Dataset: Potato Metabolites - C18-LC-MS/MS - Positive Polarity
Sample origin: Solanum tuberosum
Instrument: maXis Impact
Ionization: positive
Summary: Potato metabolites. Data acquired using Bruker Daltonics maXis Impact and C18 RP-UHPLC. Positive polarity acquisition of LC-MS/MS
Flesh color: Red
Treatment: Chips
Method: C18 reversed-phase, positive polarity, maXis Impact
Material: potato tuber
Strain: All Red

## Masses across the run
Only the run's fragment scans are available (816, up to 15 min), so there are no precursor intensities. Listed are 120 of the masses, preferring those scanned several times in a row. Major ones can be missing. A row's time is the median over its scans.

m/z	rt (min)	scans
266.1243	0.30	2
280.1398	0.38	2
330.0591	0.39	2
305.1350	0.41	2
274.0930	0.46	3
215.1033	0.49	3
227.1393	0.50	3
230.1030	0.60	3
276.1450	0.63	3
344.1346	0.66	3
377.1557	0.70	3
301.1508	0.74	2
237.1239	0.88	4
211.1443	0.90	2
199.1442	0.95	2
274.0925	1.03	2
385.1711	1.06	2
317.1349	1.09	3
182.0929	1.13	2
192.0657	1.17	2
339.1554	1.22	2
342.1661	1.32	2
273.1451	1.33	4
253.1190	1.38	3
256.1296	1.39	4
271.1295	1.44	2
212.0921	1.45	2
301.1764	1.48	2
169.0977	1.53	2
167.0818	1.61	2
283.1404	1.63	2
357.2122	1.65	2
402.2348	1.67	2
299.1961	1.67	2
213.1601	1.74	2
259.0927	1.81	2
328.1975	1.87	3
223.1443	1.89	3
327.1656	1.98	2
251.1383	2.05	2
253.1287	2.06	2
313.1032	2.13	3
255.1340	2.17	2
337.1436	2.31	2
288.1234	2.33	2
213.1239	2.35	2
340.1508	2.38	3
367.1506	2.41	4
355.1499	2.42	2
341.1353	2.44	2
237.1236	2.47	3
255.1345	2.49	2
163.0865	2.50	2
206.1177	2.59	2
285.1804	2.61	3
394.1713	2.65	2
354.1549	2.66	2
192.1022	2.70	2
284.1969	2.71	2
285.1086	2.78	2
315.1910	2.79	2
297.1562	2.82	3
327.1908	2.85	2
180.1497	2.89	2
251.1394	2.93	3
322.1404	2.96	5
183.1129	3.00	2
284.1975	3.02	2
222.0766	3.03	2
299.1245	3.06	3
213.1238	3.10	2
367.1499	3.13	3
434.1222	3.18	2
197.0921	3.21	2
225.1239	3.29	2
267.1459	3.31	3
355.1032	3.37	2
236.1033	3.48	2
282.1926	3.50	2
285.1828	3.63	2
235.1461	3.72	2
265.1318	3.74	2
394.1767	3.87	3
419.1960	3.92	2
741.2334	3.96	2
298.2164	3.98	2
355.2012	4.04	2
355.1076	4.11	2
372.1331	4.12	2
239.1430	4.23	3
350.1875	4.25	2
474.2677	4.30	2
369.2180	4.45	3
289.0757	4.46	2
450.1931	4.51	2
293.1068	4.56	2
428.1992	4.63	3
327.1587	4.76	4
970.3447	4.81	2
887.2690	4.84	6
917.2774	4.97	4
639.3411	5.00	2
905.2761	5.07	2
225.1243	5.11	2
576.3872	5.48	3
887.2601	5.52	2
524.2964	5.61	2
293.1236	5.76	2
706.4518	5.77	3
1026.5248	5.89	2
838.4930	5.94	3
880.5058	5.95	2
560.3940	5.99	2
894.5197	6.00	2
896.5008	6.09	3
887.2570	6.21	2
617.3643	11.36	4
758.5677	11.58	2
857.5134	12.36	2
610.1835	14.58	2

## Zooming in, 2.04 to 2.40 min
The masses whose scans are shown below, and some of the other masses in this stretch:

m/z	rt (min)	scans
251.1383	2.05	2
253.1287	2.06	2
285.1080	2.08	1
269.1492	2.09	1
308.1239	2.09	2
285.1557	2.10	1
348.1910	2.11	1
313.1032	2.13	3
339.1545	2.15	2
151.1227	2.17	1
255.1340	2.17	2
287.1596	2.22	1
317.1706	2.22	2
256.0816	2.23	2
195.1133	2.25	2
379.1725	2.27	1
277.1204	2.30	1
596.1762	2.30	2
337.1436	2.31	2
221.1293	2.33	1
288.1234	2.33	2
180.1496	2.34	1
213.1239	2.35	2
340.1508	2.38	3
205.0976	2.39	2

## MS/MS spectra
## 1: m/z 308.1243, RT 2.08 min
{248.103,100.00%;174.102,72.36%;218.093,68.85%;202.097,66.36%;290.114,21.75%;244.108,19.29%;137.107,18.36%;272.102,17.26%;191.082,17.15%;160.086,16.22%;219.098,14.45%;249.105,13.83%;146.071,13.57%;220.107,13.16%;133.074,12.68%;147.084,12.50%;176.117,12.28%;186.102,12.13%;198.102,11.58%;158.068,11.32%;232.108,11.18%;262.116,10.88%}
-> Ion C14H18N3O5+, likely [M+H]+ of C14H17N3O5; structure open.
Peak formulas, by exact mass:
137.107: C8H13N2+
146.071: C8H8N3+
160.086: C9H10N3+
174.102: C10H12N3+
176.117: C10H14N3+
186.102: C11H12N3+
191.082: C10H11N2O2+
198.102: C12H12N3+
202.097: C11H12N3O+
218.093: C11H12N3O2+ (loss of C3H6O3)
220.107: C11H14N3O2+ (loss of C3H4O3)
232.108: C12H14N3O2+ (loss of C2H4O3)
244.108: C13H14N3O2+ (loss of CH2O2 + H2O)
248.103: C12H14N3O3+ (loss of C2H4O2)
262.116: C13H16N3O3+ (loss of CH2O2)
272.102: C14H14N3O3+ (loss of 2 H2O)
290.114: C14H16N3O4+ (loss of H2O)

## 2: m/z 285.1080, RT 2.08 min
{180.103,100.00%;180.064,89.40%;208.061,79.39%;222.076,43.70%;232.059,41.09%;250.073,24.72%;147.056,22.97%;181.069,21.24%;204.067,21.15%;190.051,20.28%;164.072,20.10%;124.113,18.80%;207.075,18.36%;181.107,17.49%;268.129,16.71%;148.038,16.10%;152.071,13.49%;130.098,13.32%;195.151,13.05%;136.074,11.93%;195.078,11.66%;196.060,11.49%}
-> Ion formula C12H17N2O6+; adduct and structure open.
Peak formulas, by exact mass:
124.113: C8H14N+
136.074: C8H10NO+
147.056: C8H7N2O+
148.038: C8H6NO2+
152.071: C8H10NO2+
180.064: C9H10NO3+
190.051: C10H8NO3+
195.078: C9H11N2O3+ (loss of C3H6O3)
196.060: C9H10NO4+ (loss of C3H7NO2)
207.075: C10H11N2O3+ (loss of C2H6O3)
208.061: C10H10NO4+ (loss of C2H7NO2)
222.076: C11H12NO4+ (loss of CH5NO2)
232.059: C12H10NO4+ (loss of 2 H2O + NH3)
250.073: C12H12NO5+ (loss of H2O + NH3)

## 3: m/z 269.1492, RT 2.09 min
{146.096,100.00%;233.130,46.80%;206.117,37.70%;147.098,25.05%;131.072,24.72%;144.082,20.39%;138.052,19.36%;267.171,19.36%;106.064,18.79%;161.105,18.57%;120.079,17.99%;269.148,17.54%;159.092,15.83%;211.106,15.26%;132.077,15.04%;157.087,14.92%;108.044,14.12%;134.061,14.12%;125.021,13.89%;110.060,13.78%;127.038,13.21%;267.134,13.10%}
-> Tentative composition C13H21N2O4+.
Peak formulas, by exact mass:
106.064: C7H8N+
108.044: C6H6NO+
110.060: C6H8NO+
131.072: C9H9N+•
134.061: C8H8NO+
144.082: C10H10N+
146.096: C10H12N+
159.092: C10H11N2+
206.117: C12H16NO2+ (loss of CH5NO2)
211.106: C10H15N2O3+ (loss of C3H6O)
269.148: precursor
Chance of each structure for C13H20N2O4 [M+H]+:
Dihydroxymelphalan, NC(Cc1ccc(N(CCO)CCO)cc1)C(=O)O 0.38
something else 0.62

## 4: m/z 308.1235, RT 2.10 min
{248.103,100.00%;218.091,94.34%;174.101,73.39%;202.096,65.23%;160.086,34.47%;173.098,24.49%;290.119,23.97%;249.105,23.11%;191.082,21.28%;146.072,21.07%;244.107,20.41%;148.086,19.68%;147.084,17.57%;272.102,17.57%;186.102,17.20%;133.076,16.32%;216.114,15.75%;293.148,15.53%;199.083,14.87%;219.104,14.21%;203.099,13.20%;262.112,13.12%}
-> Ion C14H18N3O5+, likely [M+H]+ of C14H17N3O5; structure open.
Peak formulas, by exact mass:
133.076: C8H9N2+
148.086: C8H10N3+
160.086: C9H10N3+
174.101: C10H12N3+
186.102: C11H12N3+
191.082: C10H11N2O2+
199.083: C9H13NO4+•
202.096: C11H12N3O+
216.114: C12H14N3O+ (loss of C2H4O4)
218.091: C11H12N3O2+ (loss of C3H6O3)
244.107: C13H14N3O2+ (loss of CH2O2 + H2O)
248.103: C12H14N3O3+ (loss of C2H4O2)
272.102: C14H14N3O3+ (loss of 2 H2O)

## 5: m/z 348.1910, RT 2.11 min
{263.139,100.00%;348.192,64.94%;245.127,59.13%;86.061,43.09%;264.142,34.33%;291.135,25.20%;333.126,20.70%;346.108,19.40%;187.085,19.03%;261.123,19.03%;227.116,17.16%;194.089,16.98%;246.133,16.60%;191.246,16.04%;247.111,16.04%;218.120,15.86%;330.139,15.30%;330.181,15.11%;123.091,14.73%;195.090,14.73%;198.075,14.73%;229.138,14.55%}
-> Precursor loses H2O to 330.181. Small ions: 86.061 C4H8NO+. Ranked ion formulas (unconfirmed): C18H26N3O4+ 0.41; C16H31NO5P+ 0.37.

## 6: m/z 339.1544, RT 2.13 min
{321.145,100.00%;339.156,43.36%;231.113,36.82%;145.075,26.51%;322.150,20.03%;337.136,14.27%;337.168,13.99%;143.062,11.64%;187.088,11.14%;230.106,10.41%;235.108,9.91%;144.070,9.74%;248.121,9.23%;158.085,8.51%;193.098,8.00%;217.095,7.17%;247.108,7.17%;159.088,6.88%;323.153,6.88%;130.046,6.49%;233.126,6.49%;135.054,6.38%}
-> Tentative composition C16H23N2O6+. A better scan would help confirm this.
Peak formulas, by exact mass:
135.054: C7H7N2O+
145.075: C9H9N2+
193.098: C10H13N2O2+
230.106: C13H14N2O2+•
231.113: C13H15N2O2+
235.108: C12H15N2O3+
247.108: C13H15N2O3+ (loss of C3H8O3)
321.145: C16H21N2O5+ (loss of H2O)
339.156: precursor
Chance of each structure for C16H22N2O6 [M+H]+:
CN(CC(O)C(O)C(O)C(O)CO)c1ccc2cccc(O)c2n1 0.13
something else 0.87

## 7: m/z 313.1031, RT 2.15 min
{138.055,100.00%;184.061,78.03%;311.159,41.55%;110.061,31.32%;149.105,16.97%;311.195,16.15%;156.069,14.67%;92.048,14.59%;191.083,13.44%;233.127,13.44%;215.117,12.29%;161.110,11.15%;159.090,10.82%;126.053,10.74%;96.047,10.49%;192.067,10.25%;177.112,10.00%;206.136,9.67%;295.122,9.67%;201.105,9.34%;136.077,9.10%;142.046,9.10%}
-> Precursor loses C5H7NO3 to 184.061. Small ions: 110.061 C6H8NO+.

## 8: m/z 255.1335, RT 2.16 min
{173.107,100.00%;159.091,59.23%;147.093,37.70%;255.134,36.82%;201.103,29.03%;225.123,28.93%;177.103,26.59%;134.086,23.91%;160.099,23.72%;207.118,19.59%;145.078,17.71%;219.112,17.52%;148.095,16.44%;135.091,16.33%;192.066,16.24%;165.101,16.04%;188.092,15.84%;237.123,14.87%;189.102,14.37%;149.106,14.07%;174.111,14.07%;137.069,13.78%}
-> Ion formula C12H19N2O4+; adduct and structure open.
Peak formulas, by exact mass:
135.091: C8H11N2+
149.106: C9H13N2+
159.091: C10H11N2+
160.099: C10H12N2+•
165.101: C9H13N2O+ (loss of C3H6O3)
173.107: C11H13N2+
177.103: C10H13N2O+ (loss of C2H6O3)
188.092: C8H14NO4+ (loss of C4H5N)
189.102: C11H13N2O+
192.066: C10H10NO3+
201.103: C12H13N2O+ (loss of 3 H2O)
219.112: C12H15N2O2+ (loss of 2 H2O)
225.123: C11H17N2O3+ (loss of CH2O)
237.123: C12H17N2O3+ (loss of H2O)
255.134: precursor

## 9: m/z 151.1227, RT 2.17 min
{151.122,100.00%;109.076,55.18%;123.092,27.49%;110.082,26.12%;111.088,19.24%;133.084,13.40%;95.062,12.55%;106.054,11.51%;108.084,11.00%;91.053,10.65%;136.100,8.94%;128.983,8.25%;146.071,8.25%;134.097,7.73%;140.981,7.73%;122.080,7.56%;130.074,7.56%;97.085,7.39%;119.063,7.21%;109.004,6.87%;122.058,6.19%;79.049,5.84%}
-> Ion C9H15N2+, likely [M+H]+ of C9H14N2; structure open.

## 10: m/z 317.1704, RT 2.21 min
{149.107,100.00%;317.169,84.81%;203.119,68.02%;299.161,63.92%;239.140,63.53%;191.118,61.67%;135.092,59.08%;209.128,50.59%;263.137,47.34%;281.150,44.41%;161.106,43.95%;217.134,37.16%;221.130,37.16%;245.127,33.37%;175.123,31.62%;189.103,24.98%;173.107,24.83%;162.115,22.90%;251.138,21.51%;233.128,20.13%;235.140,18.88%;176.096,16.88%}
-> Ion C14H25N2O6+, likely [M+H]+ of C14H24N2O6; structure open. Class: Diazines.
Peak formulas, by exact mass:
135.092: C8H11N2+
149.107: C9H13N2+
162.115: C10H14N2+•
173.107: C11H13N2+
175.123: C11H15N2+
189.103: C11H13N2O+
191.118: C11H15N2O+
203.119: C12H15N2O+
209.128: C11H17N2O2+
217.134: C13H17N2O+
221.130: C12H17N2O2+
233.128: C13H17N2O2+
239.140: C12H19N2O3+ (loss of C2H6O3)
245.127: C14H17N2O2+
251.138: C13H19N2O3+
263.137: C14H19N2O3+ (loss of 3 H2O)
281.150: C14H21N2O4+ (loss of 2 H2O)
299.161: C14H23N2O5+ (loss of H2O)
317.169: precursor
Chance of each structure for C14H24N2O6 [M+H]+:
CC(c1cnc(C(C)C(O)C(O)CO)cn1)C(O)C(O)CO 0.18
something else 0.82

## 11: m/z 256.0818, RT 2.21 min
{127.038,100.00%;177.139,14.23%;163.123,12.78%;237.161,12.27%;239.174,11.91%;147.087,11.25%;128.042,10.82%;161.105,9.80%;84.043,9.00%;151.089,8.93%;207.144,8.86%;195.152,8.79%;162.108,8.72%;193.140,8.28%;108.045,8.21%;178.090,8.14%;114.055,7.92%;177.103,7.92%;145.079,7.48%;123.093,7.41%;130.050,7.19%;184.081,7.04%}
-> Tentative composition C11H14NO6+.
Peak formulas, by exact mass:
108.045: C6H6NO+
114.055: C5H8NO2+
127.038: C6H7O3+
130.050: C5H8NO3+

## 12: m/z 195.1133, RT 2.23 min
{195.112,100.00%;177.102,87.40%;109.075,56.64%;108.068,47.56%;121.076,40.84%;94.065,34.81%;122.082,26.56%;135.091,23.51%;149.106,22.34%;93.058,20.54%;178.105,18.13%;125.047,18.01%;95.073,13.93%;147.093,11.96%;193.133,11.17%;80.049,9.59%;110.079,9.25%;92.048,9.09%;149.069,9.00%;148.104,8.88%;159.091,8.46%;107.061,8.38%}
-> Ion formula C10H15N2O2+; adduct and structure open.
Peak formulas, by exact mass:
80.049: C5H6N+
92.048: C6H6N+
93.058: C6H7N+•
94.065: C6H8N+
107.061: C6H7N2+ (loss of C4H8O2)
108.068: C6H8N2+•
109.075: C6H9N2+ (loss of C4H6O2)
121.076: C7H9N2+ (loss of C3H6O2)
125.047: C6H7NO2+•
135.091: C8H11N2+ (loss of C2H4O2)
149.106: C9H13N2+ (loss of CH2O2)
159.091: C10H11N2+ (loss of 2 H2O)
177.102: C10H13N2O+ (loss of H2O)
195.112: precursor

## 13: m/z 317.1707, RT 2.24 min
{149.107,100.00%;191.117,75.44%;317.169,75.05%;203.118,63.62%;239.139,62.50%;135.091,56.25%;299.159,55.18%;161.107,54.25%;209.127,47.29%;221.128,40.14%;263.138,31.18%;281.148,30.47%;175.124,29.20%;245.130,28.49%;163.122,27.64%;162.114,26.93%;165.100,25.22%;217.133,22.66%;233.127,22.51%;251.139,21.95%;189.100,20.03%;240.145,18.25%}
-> Ion C14H25N2O6+, likely [M+H]+ of C14H24N2O6; structure open.
Peak formulas, by exact mass:
135.091: C8H11N2+
149.107: C9H13N2+
161.107: C10H13N2+
162.114: C10H14N2+•
163.122: C10H15N2+
175.124: C11H15N2+
191.117: C11H15N2O+
203.118: C12H15N2O+
209.127: C11H17N2O2+
217.133: C13H17N2O+
221.128: C12H17N2O2+
233.127: C13H17N2O2+
239.139: C12H19N2O3+ (loss of C2H6O3)
245.130: C14H17N2O2+
251.139: C13H19N2O3+
263.138: C14H19N2O3+ (loss of 3 H2O)
281.148: C14H21N2O4+ (loss of 2 H2O)
299.159: C14H23N2O5+ (loss of H2O)
317.169: precursor
Chance of each structure for C14H24N2O6 [M+H]+:
CC(c1cnc(C(C)C(O)C(O)CO)cn1)C(O)C(O)CO 0.18
something else 0.82

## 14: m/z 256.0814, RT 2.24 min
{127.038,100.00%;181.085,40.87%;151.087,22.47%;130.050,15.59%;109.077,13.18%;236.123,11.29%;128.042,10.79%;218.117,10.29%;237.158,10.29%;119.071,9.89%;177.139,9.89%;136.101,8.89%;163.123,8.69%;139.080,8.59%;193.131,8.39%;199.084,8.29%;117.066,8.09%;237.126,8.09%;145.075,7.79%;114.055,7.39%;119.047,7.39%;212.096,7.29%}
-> Tentative composition C11H14NO6+.
Peak formulas, by exact mass:
114.055: C5H8NO2+
119.071: C5H11O3+
127.038: C6H7O3+
130.050: C5H8NO3+
181.085: C10H13O3+ (loss of CHNO3)

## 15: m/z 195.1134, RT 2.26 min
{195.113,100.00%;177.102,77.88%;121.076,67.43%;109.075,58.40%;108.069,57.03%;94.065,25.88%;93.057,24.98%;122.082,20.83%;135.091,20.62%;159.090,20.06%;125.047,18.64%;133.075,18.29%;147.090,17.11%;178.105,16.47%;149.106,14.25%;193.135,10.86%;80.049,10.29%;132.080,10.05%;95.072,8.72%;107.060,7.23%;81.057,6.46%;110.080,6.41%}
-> Ion formula C10H15N2O2+; adduct and structure open. Class: Carboxylic acids and derivatives.
Peak formulas, by exact mass:
80.049: C5H6N+
93.057: C6H7N+•
94.065: C6H8N+
107.060: C6H7N2+ (loss of C4H8O2)
108.069: C6H8N2+•
109.075: C6H9N2+ (loss of C4H6O2)
121.076: C7H9N2+ (loss of C3H6O2)
125.047: C6H7NO2+•
132.080: C9H10N+ (loss of CH5NO2)
133.075: C8H9N2+ (loss of C2H6O2)
135.091: C8H11N2+ (loss of C2H4O2)
159.090: C10H11N2+ (loss of 2 H2O)
177.102: C10H13N2O+ (loss of H2O)
195.113: precursor

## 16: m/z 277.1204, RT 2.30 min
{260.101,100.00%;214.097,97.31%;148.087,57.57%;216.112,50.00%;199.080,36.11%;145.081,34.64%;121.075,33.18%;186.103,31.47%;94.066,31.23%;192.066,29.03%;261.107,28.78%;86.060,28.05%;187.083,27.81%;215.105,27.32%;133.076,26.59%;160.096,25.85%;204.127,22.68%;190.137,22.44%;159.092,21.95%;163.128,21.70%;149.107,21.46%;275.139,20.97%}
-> Small ions: 149.107 C9H13N2+, 94.066 C6H8N+, 86.060 C4H8NO+.

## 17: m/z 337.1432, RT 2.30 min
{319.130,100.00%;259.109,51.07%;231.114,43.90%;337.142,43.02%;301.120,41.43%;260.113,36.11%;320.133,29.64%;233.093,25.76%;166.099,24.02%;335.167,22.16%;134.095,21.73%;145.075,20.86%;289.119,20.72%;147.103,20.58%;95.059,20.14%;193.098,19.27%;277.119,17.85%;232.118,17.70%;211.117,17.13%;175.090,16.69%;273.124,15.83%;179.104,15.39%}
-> Precursor loses 2 H2O to 301.120, C6H10O5 to 175.090.

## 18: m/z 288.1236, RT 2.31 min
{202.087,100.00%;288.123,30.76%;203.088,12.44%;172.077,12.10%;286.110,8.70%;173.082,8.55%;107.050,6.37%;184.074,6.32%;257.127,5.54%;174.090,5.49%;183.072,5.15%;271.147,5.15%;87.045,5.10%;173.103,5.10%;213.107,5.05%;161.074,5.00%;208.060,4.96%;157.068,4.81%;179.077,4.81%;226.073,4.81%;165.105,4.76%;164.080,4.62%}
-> Ion C16H18NO4+, likely [M+H]+ of C16H17NO4; structure open.
Peak formulas, by exact mass:
87.045: C4H7O2+
107.050: C7H7O+
173.082: C8H13O4+
202.087: C12H12NO2+ (loss of C4H6O2)
208.060: C10H10NO4+ (loss of C6H8)
288.123: precursor

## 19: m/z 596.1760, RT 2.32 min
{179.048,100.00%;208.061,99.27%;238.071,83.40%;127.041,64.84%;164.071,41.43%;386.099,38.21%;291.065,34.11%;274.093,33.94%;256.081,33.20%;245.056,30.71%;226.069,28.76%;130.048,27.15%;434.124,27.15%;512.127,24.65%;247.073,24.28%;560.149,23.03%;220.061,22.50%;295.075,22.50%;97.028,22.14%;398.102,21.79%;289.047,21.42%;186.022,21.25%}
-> Precursor loses C6H10O5 to 434.124.

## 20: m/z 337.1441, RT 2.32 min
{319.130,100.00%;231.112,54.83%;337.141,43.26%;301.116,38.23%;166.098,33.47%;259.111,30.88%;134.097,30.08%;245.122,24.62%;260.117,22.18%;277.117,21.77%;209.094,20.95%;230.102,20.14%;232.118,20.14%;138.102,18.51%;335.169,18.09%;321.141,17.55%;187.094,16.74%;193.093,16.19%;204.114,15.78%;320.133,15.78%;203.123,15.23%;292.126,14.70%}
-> Tentative composition C21H21O4+. Much of the strong signal is not assigned to this ion.

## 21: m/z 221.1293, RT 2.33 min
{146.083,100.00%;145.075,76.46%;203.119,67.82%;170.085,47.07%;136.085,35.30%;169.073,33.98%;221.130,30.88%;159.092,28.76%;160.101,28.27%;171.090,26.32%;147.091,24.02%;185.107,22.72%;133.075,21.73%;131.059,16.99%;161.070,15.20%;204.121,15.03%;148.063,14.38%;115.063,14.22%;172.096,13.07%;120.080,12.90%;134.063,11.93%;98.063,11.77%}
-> Tentative composition C12H17N2O2+.
Peak formulas, by exact mass:
120.080: C8H10N+
131.059: C8H7N2+ (loss of C4H10O2)
133.075: C8H9N2+ (loss of C4H8O2)
145.075: C9H9N2+ (loss of C3H8O2)
146.083: C9H10N2+•
147.091: C9H11N2+ (loss of C3H6O2)
148.063: C8H8N2O+•
159.092: C10H11N2+ (loss of C2H6O2)
161.070: C9H9N2O+ (loss of C3H8O)
185.107: C12H13N2+ (loss of 2 H2O)
203.119: C12H15N2O+ (loss of H2O)
221.130: precursor

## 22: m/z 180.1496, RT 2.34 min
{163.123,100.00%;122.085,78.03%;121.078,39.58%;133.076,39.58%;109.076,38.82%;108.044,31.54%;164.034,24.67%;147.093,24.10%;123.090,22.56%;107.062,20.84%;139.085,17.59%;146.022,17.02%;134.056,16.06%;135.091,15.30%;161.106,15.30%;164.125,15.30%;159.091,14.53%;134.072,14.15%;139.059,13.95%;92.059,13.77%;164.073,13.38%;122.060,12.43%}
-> Ion C10H18N3+, likely [M+H]+ of C10H17N3; structure open. Much of the strong signal is not assigned to this ion.

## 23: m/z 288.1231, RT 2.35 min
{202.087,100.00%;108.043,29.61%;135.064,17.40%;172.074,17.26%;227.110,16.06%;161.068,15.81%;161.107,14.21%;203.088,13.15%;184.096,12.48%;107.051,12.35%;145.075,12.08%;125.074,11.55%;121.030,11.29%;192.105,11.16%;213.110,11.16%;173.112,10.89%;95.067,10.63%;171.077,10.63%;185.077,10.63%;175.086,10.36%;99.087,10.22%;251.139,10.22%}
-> Ion C16H18NO4+, likely [M+H]+ of C16H17NO4; structure open.

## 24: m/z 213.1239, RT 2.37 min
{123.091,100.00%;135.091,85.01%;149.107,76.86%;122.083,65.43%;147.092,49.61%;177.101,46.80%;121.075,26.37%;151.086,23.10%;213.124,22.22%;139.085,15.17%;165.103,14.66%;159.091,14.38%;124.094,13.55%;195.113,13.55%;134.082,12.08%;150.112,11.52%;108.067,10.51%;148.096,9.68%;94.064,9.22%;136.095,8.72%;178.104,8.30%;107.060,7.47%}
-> Ion C10H17N2O3+, likely [M+H]+ of C10H16N2O3; structure open. Class: Diazines.
Peak formulas, by exact mass:
94.064: C6H8N+
107.060: C6H7N2+
108.067: C6H8N2+•
121.075: C7H9N2+ (loss of C3H8O3)
122.083: C7H10N2+•
123.091: C7H11N2+ (loss of C3H6O3)
135.091: C8H11N2+ (loss of C2H6O3)
139.085: C7H11N2O+ (loss of C3H6O2)
147.092: C9H11N2+
149.107: C9H13N2+ (loss of CH2O2 + H2O)
151.086: C8H11N2O+ (loss of C2H6O2)
159.091: C10H11N2+ (loss of 3 H2O)
165.103: C9H13N2O+ (loss of CH4O2)
177.101: C10H13N2O+ (loss of 2 H2O)
195.113: C10H15N2O2+ (loss of H2O)
213.124: precursor
Chance of each structure for C10H16N2O3 [M+H]+:
4-(5,6-dimethylpyrazin-2-yl)butane-1,2,3-triol, Cc1ncc(CC(O)C(O)CO)nc1C 0.13
Cc1cnc(C)c(CC(O)C(O)CO)n1 (in silico) 0.06
Cc1cnc(CC(O)C(O)CO)c(C)n1 (in silico) 0.03
something else 0.78

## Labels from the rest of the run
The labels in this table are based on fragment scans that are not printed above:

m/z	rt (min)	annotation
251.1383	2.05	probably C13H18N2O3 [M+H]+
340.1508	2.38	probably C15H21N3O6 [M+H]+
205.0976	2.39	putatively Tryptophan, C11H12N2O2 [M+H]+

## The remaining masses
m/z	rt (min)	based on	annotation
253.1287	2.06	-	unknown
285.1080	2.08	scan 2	C12H17N2O6+
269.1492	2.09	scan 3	tentatively C13H21N2O4+
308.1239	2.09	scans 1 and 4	probably C14H17N3O5 [M+H]+
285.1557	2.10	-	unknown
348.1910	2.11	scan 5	unknown
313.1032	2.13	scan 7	unknown
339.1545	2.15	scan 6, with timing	tentatively C16H23N2O6+, though it may just be [M+Na]+ of the molecule that gives 317.1706 (C14H24N2O6)
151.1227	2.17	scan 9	probably C9H14N2 [M+H]+
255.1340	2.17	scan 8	C12H19N2O4+
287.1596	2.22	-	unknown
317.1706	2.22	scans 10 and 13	probably C14H24N2O6 [M+H]+
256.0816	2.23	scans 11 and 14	tentatively C11H14NO6+
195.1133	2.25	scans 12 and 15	C10H15N2O2+
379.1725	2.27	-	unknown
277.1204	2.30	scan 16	unknown
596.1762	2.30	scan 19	unknown
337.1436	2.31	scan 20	tentatively C21H21O4+ (the spectrum may be mixed)
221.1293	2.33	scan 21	tentatively C12H17N2O2+
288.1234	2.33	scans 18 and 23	probably C16H17NO4 [M+H]+
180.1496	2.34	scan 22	probably C10H17N3 [M+H]+ (the spectrum may be mixed)
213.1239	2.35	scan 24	probably C10H16N2O3 [M+H]+